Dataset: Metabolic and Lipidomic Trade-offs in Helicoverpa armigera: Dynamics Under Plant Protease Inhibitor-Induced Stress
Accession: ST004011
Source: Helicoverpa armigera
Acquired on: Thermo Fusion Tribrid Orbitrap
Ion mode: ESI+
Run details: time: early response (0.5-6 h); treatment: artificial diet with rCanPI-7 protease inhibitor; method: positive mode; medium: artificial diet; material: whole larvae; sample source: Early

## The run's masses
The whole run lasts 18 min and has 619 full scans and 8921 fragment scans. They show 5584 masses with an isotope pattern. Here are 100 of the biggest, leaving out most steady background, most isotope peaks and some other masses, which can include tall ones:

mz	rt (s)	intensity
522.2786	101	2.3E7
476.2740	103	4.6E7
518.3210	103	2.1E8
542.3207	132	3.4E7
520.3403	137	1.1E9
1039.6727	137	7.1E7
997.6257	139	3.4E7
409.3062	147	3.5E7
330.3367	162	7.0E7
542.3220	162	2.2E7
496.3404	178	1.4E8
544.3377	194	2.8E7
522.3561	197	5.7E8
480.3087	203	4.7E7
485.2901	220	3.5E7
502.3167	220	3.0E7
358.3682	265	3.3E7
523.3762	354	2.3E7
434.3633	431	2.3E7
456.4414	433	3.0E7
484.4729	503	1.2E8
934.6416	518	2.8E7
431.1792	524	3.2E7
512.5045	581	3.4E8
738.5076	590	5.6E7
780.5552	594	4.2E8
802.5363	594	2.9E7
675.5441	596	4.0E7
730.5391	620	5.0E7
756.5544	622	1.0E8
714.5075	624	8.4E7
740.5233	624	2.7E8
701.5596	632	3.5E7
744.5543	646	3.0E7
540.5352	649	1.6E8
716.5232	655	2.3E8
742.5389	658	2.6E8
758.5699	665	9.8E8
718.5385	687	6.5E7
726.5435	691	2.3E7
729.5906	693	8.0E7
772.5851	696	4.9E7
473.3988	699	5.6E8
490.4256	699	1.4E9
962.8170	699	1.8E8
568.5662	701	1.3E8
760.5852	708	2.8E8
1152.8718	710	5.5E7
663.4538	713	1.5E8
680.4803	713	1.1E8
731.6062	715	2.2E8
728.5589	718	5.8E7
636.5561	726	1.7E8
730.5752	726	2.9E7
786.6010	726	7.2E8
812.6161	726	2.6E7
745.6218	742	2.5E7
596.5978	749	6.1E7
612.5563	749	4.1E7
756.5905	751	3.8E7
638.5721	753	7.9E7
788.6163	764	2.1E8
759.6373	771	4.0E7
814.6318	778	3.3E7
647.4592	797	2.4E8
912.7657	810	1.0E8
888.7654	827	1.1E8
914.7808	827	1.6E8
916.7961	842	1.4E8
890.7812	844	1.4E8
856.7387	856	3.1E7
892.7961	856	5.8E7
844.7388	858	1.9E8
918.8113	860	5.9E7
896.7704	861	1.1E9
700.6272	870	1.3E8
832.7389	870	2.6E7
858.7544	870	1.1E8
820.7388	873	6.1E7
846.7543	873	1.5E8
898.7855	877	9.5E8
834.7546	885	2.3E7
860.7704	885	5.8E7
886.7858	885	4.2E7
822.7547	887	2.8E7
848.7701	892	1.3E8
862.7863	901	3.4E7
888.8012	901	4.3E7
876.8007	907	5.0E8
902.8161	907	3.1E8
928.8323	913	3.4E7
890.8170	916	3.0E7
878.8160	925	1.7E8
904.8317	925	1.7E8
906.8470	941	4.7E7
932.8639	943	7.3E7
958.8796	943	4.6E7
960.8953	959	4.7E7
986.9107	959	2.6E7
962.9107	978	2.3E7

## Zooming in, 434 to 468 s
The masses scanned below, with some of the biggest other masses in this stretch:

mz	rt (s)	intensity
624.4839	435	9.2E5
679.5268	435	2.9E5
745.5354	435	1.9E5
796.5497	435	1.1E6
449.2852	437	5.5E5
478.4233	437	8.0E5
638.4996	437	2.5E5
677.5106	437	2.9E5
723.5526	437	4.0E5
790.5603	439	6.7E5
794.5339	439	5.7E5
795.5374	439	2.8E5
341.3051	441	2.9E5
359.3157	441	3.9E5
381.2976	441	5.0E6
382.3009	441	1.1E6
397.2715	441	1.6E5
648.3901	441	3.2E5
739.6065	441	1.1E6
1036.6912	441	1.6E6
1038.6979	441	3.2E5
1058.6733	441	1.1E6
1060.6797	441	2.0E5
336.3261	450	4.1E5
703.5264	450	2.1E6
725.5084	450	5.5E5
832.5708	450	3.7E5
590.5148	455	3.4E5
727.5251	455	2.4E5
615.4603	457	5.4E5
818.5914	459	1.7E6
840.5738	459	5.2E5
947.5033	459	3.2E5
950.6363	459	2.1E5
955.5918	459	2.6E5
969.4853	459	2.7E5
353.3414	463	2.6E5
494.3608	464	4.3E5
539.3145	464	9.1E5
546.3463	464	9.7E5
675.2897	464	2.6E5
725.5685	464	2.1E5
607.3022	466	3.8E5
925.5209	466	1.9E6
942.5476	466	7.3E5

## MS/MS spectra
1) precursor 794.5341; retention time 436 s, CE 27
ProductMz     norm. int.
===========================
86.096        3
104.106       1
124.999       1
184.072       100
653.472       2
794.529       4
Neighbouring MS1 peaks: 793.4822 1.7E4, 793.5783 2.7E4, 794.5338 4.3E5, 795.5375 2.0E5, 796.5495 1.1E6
Probably PC 36:6;O, C44H76NO9P, as [M+H]+. (p = 0.87).
Peak formulas, by exact mass: 794.529 C44H77NO9P+ precursor; 184.072 C5H15NO4P+

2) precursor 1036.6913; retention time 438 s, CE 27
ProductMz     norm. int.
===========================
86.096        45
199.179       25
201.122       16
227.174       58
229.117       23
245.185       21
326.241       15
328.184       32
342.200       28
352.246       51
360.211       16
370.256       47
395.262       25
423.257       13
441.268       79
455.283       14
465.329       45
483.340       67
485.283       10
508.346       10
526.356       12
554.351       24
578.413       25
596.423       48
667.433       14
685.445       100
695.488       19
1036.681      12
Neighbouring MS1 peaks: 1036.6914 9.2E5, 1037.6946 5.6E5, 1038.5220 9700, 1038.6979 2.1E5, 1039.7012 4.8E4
Likely formula C53H93N7O13 ([M+H]+, ion C53H94N7O13+). (p = 0.98).
Possible structures for C53H93N7O13 [M+H]+ (probability): Surfactin C, CC(C)CCCCCCCCCC1CC(O)=NC(CCC(=O)O)C(O)=NC(CC(C)C)C(O)=NC(CC(C)C)C(O)=NC(C(C)C)C(O)=NC(CC(=O)O)C(O)=NC(CC(C)C)C(O)=NC(CC(C)C)C(=O)O1 11%; CCCCCCCCCCCCC1CC(=O)NC(CCC(=O)O)C(=O)NC(CC(C)C)C(=O)NC(CC(C)C)C(=O)NC(C(C)C)C(=O)NC(CC(=O)O)C(=O)NC(CC(C)C)C(=O)NC(CC(C)C)C(=O)O1 11%; CCC(C)CCCCCCCCC1CC(O)=NC(CCC(=O)O)C(O)=NC(CC(C)C)C(O)=NC(CC(C)C)C(O)=NC(C(C)C)C(O)=NC(CC(=O)O)C(O)=NC(CC(C)C)C(O)=NC(CC(C)C)C(=O)O1 6%; CC(C)CCCCCCCCCCC1OC(=O)C(CC(C)C)NC(=O)C(CC(C)C)NC(=O)C(CC(=O)O)NC(=O)C(C(C)C)NC(=O)C(CC(C)C)NC(=O)C(CC(C)C)NC(=O)C(CCC(=O)O)NC1=O 4%; none of these 68%
Peak formulas, by exact mass: 1036.681 C53H94N7O13+ precursor; 667.433 C32H63N2O12+; 596.423 C32H58N3O7+; 483.340 C26H47N2O6+; 465.329 C26H45N2O5+; 370.256 C20H36NO5+; 360.211 C16H30N3O6+; 352.246 C20H34NO4+; 342.200 C16H28N3O5+; 328.184 C15H26N3O5+; 326.241 C17H32N3O3+; 245.185 C12H25N2O3+; 229.117 C10H17N2O4+; 227.174 C12H23N2O2+; 201.122 C9H17N2O3+; 199.179 C11H23N2O+; 86.096 C5H12N+

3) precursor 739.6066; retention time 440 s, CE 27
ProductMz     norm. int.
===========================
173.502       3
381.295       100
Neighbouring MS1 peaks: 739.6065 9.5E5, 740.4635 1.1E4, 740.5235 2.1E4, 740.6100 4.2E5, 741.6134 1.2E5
Tentative composition C42H84NaO8+. A better scan would help confirm this. (p = 0.79).
Peak formulas, by exact mass: 381.295 C21H42NaO4+

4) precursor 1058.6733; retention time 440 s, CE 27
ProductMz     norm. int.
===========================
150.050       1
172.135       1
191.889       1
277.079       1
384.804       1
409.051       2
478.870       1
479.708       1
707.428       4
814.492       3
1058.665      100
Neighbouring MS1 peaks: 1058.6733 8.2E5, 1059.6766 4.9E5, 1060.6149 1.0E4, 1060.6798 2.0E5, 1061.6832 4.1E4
Appears at about the same time as scan 2, and the two masses fit one molecule, C53H93N7O13, as [M+H]+ there and [M+Na]+ here. So this ion is probably C53H93N7NaO13+.
Possible structures for C53H93N7O13 [M+Na]+ (probability): Surfactin C, CC(C)CCCCCCCCCC1CC(O)=NC(CCC(=O)O)C(O)=NC(CC(C)C)C(O)=NC(CC(C)C)C(O)=NC(C(C)C)C(O)=NC(CC(=O)O)C(O)=NC(CC(C)C)C(O)=NC(CC(C)C)C(=O)O1 15%; Pumilacidin B, CC(C)CCCCCCCCCC1CC(=O)NC(CCC(=O)O)C(=O)NC(CC(C)C)C(=O)NC(CC(C)C)C(=O)NC(CC(C)C)C(=O)NC(CC(=O)O)C(=O)NC(CC(C)C)C(=O)NC(C(C)C)C(=O)O1 5%; none of these 80%
Peak formulas, by exact mass: 1058.665 C53H93N7NaO13+ precursor; 814.492 C43H68N5O10+; 277.079 C12H10N6NaO+; 150.050 C3H8N3O4+

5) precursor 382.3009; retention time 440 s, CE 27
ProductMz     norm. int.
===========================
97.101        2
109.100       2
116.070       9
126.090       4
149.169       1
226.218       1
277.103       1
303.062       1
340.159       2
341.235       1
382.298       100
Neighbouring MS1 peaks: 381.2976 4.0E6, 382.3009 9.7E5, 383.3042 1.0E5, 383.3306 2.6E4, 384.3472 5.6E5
Fragments with one fitting formula: 126.090 C7H12NO+, 116.070 C5H10NO2+, 109.100 C8H13+, 97.101 C7H13+. No formula scored well. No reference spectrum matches.

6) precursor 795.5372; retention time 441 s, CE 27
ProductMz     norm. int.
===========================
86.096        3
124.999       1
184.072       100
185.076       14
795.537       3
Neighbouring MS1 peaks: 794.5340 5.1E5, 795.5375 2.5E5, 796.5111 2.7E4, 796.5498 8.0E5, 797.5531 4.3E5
Probably PC 36:6;O, C44H76NO9P, as [M+H]+. What was isolated is the M+1 isotope of that ion. (p = 0.76)

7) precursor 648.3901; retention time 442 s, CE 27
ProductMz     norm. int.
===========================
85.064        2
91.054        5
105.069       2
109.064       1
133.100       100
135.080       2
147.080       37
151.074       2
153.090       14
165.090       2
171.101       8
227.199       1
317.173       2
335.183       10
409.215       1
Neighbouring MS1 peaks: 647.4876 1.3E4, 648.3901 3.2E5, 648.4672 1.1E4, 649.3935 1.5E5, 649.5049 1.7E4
Tentative composition C39H54NO7+. (p = 0.55).
Peak formulas, by exact mass: 335.183 C19H27O5+; 171.101 C9H15O3+; 153.090 C9H13O2+; 147.080 C10H11O+; 133.100 C10H13+; 91.054 C7H7+

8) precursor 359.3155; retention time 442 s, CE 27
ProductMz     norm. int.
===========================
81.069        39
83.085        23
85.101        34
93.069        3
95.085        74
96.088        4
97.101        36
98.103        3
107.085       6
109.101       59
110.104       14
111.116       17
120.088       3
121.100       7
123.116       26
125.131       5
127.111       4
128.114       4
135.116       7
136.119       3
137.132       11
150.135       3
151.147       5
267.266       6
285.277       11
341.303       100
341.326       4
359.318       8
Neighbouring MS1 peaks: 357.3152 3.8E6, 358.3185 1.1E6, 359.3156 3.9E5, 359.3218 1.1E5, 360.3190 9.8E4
Tentative: MG 18:0 (C21H42O4, [M+H]+). Class: monoacylglycerol.
Peak formulas, by exact mass: 341.303 C21H41O3+; 285.277 C18H37O2+; 267.266 C18H35O+; 151.147 C11H19+; 137.132 C10H17+; 135.116 C10H15+; 125.131 C9H17+; 123.116 C9H15+; 121.100 C9H13+; 111.116 C8H15+; 109.101 C8H13+; 107.085 C8H11+; 97.101 C7H13+; 95.085 C7H11+; 85.101 C6H13+; 83.085 C6H11+; 81.069 C6H9+

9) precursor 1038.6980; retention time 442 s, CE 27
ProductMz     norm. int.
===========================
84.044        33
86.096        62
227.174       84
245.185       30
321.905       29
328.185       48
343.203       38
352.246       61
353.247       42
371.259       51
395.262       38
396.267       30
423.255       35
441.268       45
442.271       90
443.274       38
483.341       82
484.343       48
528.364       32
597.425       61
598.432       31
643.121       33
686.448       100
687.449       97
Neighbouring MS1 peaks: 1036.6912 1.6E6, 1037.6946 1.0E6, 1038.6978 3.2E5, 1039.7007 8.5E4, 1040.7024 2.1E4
Tentatively [Ile7]-surfactin, CCC(C)C1NC(=O)C(CC(C)C)NC(=O)C(CC(=O)O)NC(=O)C(C(C)C)NC(=O)C(CC(C)C)NC(=O)C(CC(C)C)NC(=O)C(CCC(=O)O)NC(=O)CC(CCCCCCCCCC(C)C)OC1=O or a related isomer (C53H93N7O13, [M+H]+). What was isolated is the M+2 isotope of that ion. (p = 0.51)

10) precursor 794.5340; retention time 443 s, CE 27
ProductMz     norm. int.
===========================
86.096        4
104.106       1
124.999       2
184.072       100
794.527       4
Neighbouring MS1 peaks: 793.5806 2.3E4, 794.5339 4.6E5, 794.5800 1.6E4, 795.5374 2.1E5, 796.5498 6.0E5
Probably PC 36:6;O, C44H76NO9P, as [M+H]+. (p = 0.87).
Peak formulas, by exact mass: 794.527 C44H77NO9P+ precursor; 184.072 C5H15NO4P+; 86.096 C5H12N+

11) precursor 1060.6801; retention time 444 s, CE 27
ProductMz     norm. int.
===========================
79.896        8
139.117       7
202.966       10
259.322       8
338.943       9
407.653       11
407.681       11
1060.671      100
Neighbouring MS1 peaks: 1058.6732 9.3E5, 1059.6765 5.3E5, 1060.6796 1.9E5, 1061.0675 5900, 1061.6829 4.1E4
Tentative composition C53H93N7NaO13+. What was isolated is the M+2 isotope of that ion.

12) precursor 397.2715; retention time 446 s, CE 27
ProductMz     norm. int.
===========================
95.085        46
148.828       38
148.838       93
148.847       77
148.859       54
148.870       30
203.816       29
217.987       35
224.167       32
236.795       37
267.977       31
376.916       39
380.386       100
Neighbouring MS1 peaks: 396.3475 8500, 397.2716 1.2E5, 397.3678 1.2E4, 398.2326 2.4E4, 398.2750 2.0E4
Comes out with scan 8, and together they fit one molecule, C21H42O4, as [M+H]+ there and [M+K]+ here. The ion is then C21H42KO4+.

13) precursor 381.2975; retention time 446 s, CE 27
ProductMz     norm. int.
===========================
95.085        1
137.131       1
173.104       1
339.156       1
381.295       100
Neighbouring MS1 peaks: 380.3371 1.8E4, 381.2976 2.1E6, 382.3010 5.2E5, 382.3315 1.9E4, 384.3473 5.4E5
Appears at about the same time as scan 8, and the two masses fit one molecule, C21H42O4, as [M+H]+ there and [M+Na]+ here. The ion is then C21H42NaO4+.

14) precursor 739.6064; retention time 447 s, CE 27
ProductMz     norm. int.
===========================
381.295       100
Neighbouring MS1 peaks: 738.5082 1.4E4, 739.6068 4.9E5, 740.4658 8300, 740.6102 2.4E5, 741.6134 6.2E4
Comes out with scan 8, and the two masses fit one molecule, C21H42O4, as [M+H]+ there and [2M+Na]+ here. The ion is then C42H84NaO8+.
Peak formulas, by exact mass: 381.295 C21H42NaO4+

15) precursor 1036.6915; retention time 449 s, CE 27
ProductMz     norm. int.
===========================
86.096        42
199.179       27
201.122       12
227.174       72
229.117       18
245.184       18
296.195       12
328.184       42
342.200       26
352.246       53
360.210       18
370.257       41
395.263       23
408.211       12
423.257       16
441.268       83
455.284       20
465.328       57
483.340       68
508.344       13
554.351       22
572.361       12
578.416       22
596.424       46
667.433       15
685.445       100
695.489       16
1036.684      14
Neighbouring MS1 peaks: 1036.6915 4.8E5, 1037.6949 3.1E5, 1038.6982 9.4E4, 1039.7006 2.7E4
Likely formula C53H93N7O13 ([M+H]+, ion C53H94N7O13+). (p = 0.97).
Possible structures for C53H93N7O13 [M+H]+ (probability): Surfactin C, CC(C)CCCCCCCCCC1CC(O)=NC(CCC(=O)O)C(O)=NC(CC(C)C)C(O)=NC(CC(C)C)C(O)=NC(C(C)C)C(O)=NC(CC(=O)O)C(O)=NC(CC(C)C)C(O)=NC(CC(C)C)C(=O)O1 11%; CCCCCCCCCCCCC1CC(=O)NC(CCC(=O)O)C(=O)NC(CC(C)C)C(=O)NC(CC(C)C)C(=O)NC(C(C)C)C(=O)NC(CC(=O)O)C(=O)NC(CC(C)C)C(=O)NC(CC(C)C)C(=O)O1 11%; CCC(C)CCCCCCCCC1CC(O)=NC(CCC(=O)O)C(O)=NC(CC(C)C)C(O)=NC(CC(C)C)C(O)=NC(C(C)C)C(O)=NC(CC(=O)O)C(O)=NC(CC(C)C)C(O)=NC(CC(C)C)C(=O)O1 6%; CC(C)CCCCCCCCCCC1OC(=O)C(CC(C)C)NC(=O)C(CC(C)C)NC(=O)C(CC(=O)O)NC(=O)C(C(C)C)NC(=O)C(CC(C)C)NC(=O)C(CC(C)C)NC(=O)C(CCC(=O)O)NC1=O 4%; none of these 68%
Peak formulas, by exact mass: 1036.684 C53H94N7O13+ precursor; 483.340 C26H47N2O6+; 455.284 C22H39N4O6+; 370.257 C20H36NO5+; 360.210 C16H30N3O6+; 352.246 C20H34NO4+; 342.200 C16H28N3O5+; 328.184 C15H26N3O5+; 296.195 C15H26N3O3+; 245.184 C12H25N2O3+; 229.117 C10H17N2O4+; 227.174 C12H23N2O2+; 201.122 C9H17N2O3+; 199.179 C11H23N2O+; 86.096 C5H12N+

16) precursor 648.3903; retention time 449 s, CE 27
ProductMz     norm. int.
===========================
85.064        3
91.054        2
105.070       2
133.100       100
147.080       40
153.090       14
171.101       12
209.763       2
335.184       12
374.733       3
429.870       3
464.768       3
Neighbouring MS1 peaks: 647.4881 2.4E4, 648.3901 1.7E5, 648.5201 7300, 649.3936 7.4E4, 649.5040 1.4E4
Tentative composition C39H54NO7+. (p = 0.55).
Peak formulas, by exact mass: 335.184 C19H27O5+; 171.101 C9H15O3+; 153.090 C9H13O2+; 147.080 C10H11O+; 133.100 C10H13+

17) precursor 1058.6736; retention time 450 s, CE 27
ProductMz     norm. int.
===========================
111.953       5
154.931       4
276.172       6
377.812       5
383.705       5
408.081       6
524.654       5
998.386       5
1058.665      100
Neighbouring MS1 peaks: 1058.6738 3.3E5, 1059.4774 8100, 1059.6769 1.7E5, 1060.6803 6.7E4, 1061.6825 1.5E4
Appears at about the same time as scan 2, and the two masses fit one molecule, C53H93N7O13, as [M+H]+ there and [M+Na]+ here. Tentatively Surfactin C, CC(C)CCCCCCCCCC1CC(O)=NC(CCC(=O)O)C(O)=NC(CC(C)C)C(O)=NC(CC(C)C)C(O)=NC(C(C)C)C(O)=NC(CC(=O)O)C(O)=NC(CC(C)C)C(O)=NC(CC(C)C)C(=O)O1 or a related isomer (C53H93N7O13, [M+Na]+).

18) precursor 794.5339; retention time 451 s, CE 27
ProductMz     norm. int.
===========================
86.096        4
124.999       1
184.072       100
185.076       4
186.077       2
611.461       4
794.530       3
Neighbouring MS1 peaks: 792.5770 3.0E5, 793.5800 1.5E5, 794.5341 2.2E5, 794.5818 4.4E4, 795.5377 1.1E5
Probably PC 36:6;O, C44H76NO9P, as [M+H]+. (p = 0.87).
Peak formulas, by exact mass: 794.530 C44H77NO9P+ precursor; 184.072 C5H15NO4P+

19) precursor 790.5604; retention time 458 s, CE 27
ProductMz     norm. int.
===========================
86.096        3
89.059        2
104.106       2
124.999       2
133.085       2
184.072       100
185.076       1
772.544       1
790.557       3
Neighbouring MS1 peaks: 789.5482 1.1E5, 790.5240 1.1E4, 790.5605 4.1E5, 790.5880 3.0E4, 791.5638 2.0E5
Likely formula C42H80NO10P ([M+H]+, ion C42H81NO10P+). (p = 0.94). Class: Glycerophospholipids.
Peak formulas, by exact mass: 790.557 C42H81NO10P+ precursor; 184.072 C5H15NO4P+

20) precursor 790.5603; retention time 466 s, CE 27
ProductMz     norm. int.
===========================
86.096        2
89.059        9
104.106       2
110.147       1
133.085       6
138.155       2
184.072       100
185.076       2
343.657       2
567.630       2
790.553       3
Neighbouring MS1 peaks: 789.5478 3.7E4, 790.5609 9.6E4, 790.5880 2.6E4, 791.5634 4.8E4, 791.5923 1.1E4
Likely formula C42H80NO10P ([M+H]+, ion C42H81NO10P+). (p = 0.92). Class: Glycerophospholipids.
Peak formulas, by exact mass: 790.553 C42H81NO10P+ precursor; 184.072 C5H15NO4P+

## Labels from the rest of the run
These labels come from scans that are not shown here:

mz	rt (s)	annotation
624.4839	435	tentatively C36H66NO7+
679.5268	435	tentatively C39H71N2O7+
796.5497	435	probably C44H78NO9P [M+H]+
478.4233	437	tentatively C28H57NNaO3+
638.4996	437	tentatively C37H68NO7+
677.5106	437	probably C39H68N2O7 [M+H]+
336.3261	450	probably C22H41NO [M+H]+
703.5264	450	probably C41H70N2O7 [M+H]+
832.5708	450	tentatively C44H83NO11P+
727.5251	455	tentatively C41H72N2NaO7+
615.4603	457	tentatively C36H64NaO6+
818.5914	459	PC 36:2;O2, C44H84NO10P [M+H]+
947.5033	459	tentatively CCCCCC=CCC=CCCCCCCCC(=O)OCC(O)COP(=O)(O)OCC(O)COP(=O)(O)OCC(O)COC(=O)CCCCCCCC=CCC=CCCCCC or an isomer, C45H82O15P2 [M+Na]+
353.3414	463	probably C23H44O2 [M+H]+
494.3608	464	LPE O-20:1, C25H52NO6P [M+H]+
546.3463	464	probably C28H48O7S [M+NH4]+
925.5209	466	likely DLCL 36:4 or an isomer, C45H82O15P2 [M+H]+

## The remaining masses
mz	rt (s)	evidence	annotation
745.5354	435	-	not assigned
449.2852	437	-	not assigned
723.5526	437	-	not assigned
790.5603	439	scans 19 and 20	probably C42H80NO10P [M+H]+
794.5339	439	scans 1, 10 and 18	likely PC 36:6;O, C44H76NO9P [M+H]+
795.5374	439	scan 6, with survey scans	probably an isotope peak of 794.5339
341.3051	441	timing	probably [M+H-H2O]+ of the molecule that gives 359.3157 (tentatively MG 18:0 or an isomer)
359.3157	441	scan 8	tentatively MG 18:0 or an isomer, C21H42O4 [M+H]+
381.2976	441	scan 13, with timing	probably [M+Na]+ of the molecule that gives 359.3157 (tentatively MG 18:0 or an isomer)
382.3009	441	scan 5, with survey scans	probably an isotope peak of 381.2976
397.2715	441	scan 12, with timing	probably [M+K]+ of the molecule that gives 359.3157 (tentatively MG 18:0 or an isomer)
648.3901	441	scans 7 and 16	tentatively C39H54NO7+
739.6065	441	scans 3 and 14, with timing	probably [2M+Na]+ of the molecule that gives 359.3157 (tentatively MG 18:0 or an isomer)
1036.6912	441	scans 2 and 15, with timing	probably [M+H]+ of the molecule that gives 1058.6733 (tentatively Surfactin C or an isomer)
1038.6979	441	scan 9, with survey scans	probably an isotope peak of 1036.6912
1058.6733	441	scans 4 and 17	tentatively Surfactin C or an isomer, C53H93N7O13 [M+Na]+
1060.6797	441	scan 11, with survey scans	probably an isotope peak of 1058.6733
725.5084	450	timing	probably [M+Na]+ of the molecule that gives 703.5264 (C41H70N2O7)
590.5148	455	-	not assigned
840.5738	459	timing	probably [M+Na]+ of the molecule that gives 818.5914 (PC 36:2;O2)
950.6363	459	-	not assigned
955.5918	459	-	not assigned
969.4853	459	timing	probably [M+2Na-H]+ of the molecule that gives 947.5033 (C45H82O15P2)
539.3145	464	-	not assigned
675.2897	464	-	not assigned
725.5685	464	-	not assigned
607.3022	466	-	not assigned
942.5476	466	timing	probably [M+NH4]+ of the molecule that gives 925.5209 (likely DLCL 36:4 or an isomer)

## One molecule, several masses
- At 441 s, 2 masses probably come from one molecule, tentatively Surfactin C or an isomer (C53H93N7O13): 1058.6733 [M+Na]+ and 1036.6912 [M+H]+.
- At 441 s, 5 masses probably come from one molecule, tentatively MG 18:0 or an isomer (C21H42O4): 359.3157 [M+H]+, 381.2976 [M+Na]+, 397.2715 [M+K]+, 341.3051 [M+H-H2O]+ and 739.6065 [2M+Na]+.
- At 450 s, 2 masses probably come from one molecule, C41H70N2O7: 703.5264 [M+H]+ and 725.5084 [M+Na]+.
- At 459 s, 2 masses probably come from one molecule, PC 36:2;O2 (C44H84NO10P): 818.5914 [M+H]+ and 840.5738 [M+Na]+.
- At 459 s, 2 masses probably come from one molecule, tentatively CCCCCC=CCC=CCCCCCCCC(=O)OCC(O)COP(=O)(O)OCC(O)COP(=O)(O)OCC(O)COC(=O)CCCCCCCC=CCC=CCCCCC or an isomer (C45H82O15P2): 947.5033 [M+Na]+ and 969.4853 [M+2Na-H]+.
- At 466 s, 2 masses probably come from one molecule, likely DLCL 36:4 or an isomer (C45H82O15P2): 925.5209 [M+H]+ and 942.5476 [M+NH4]+.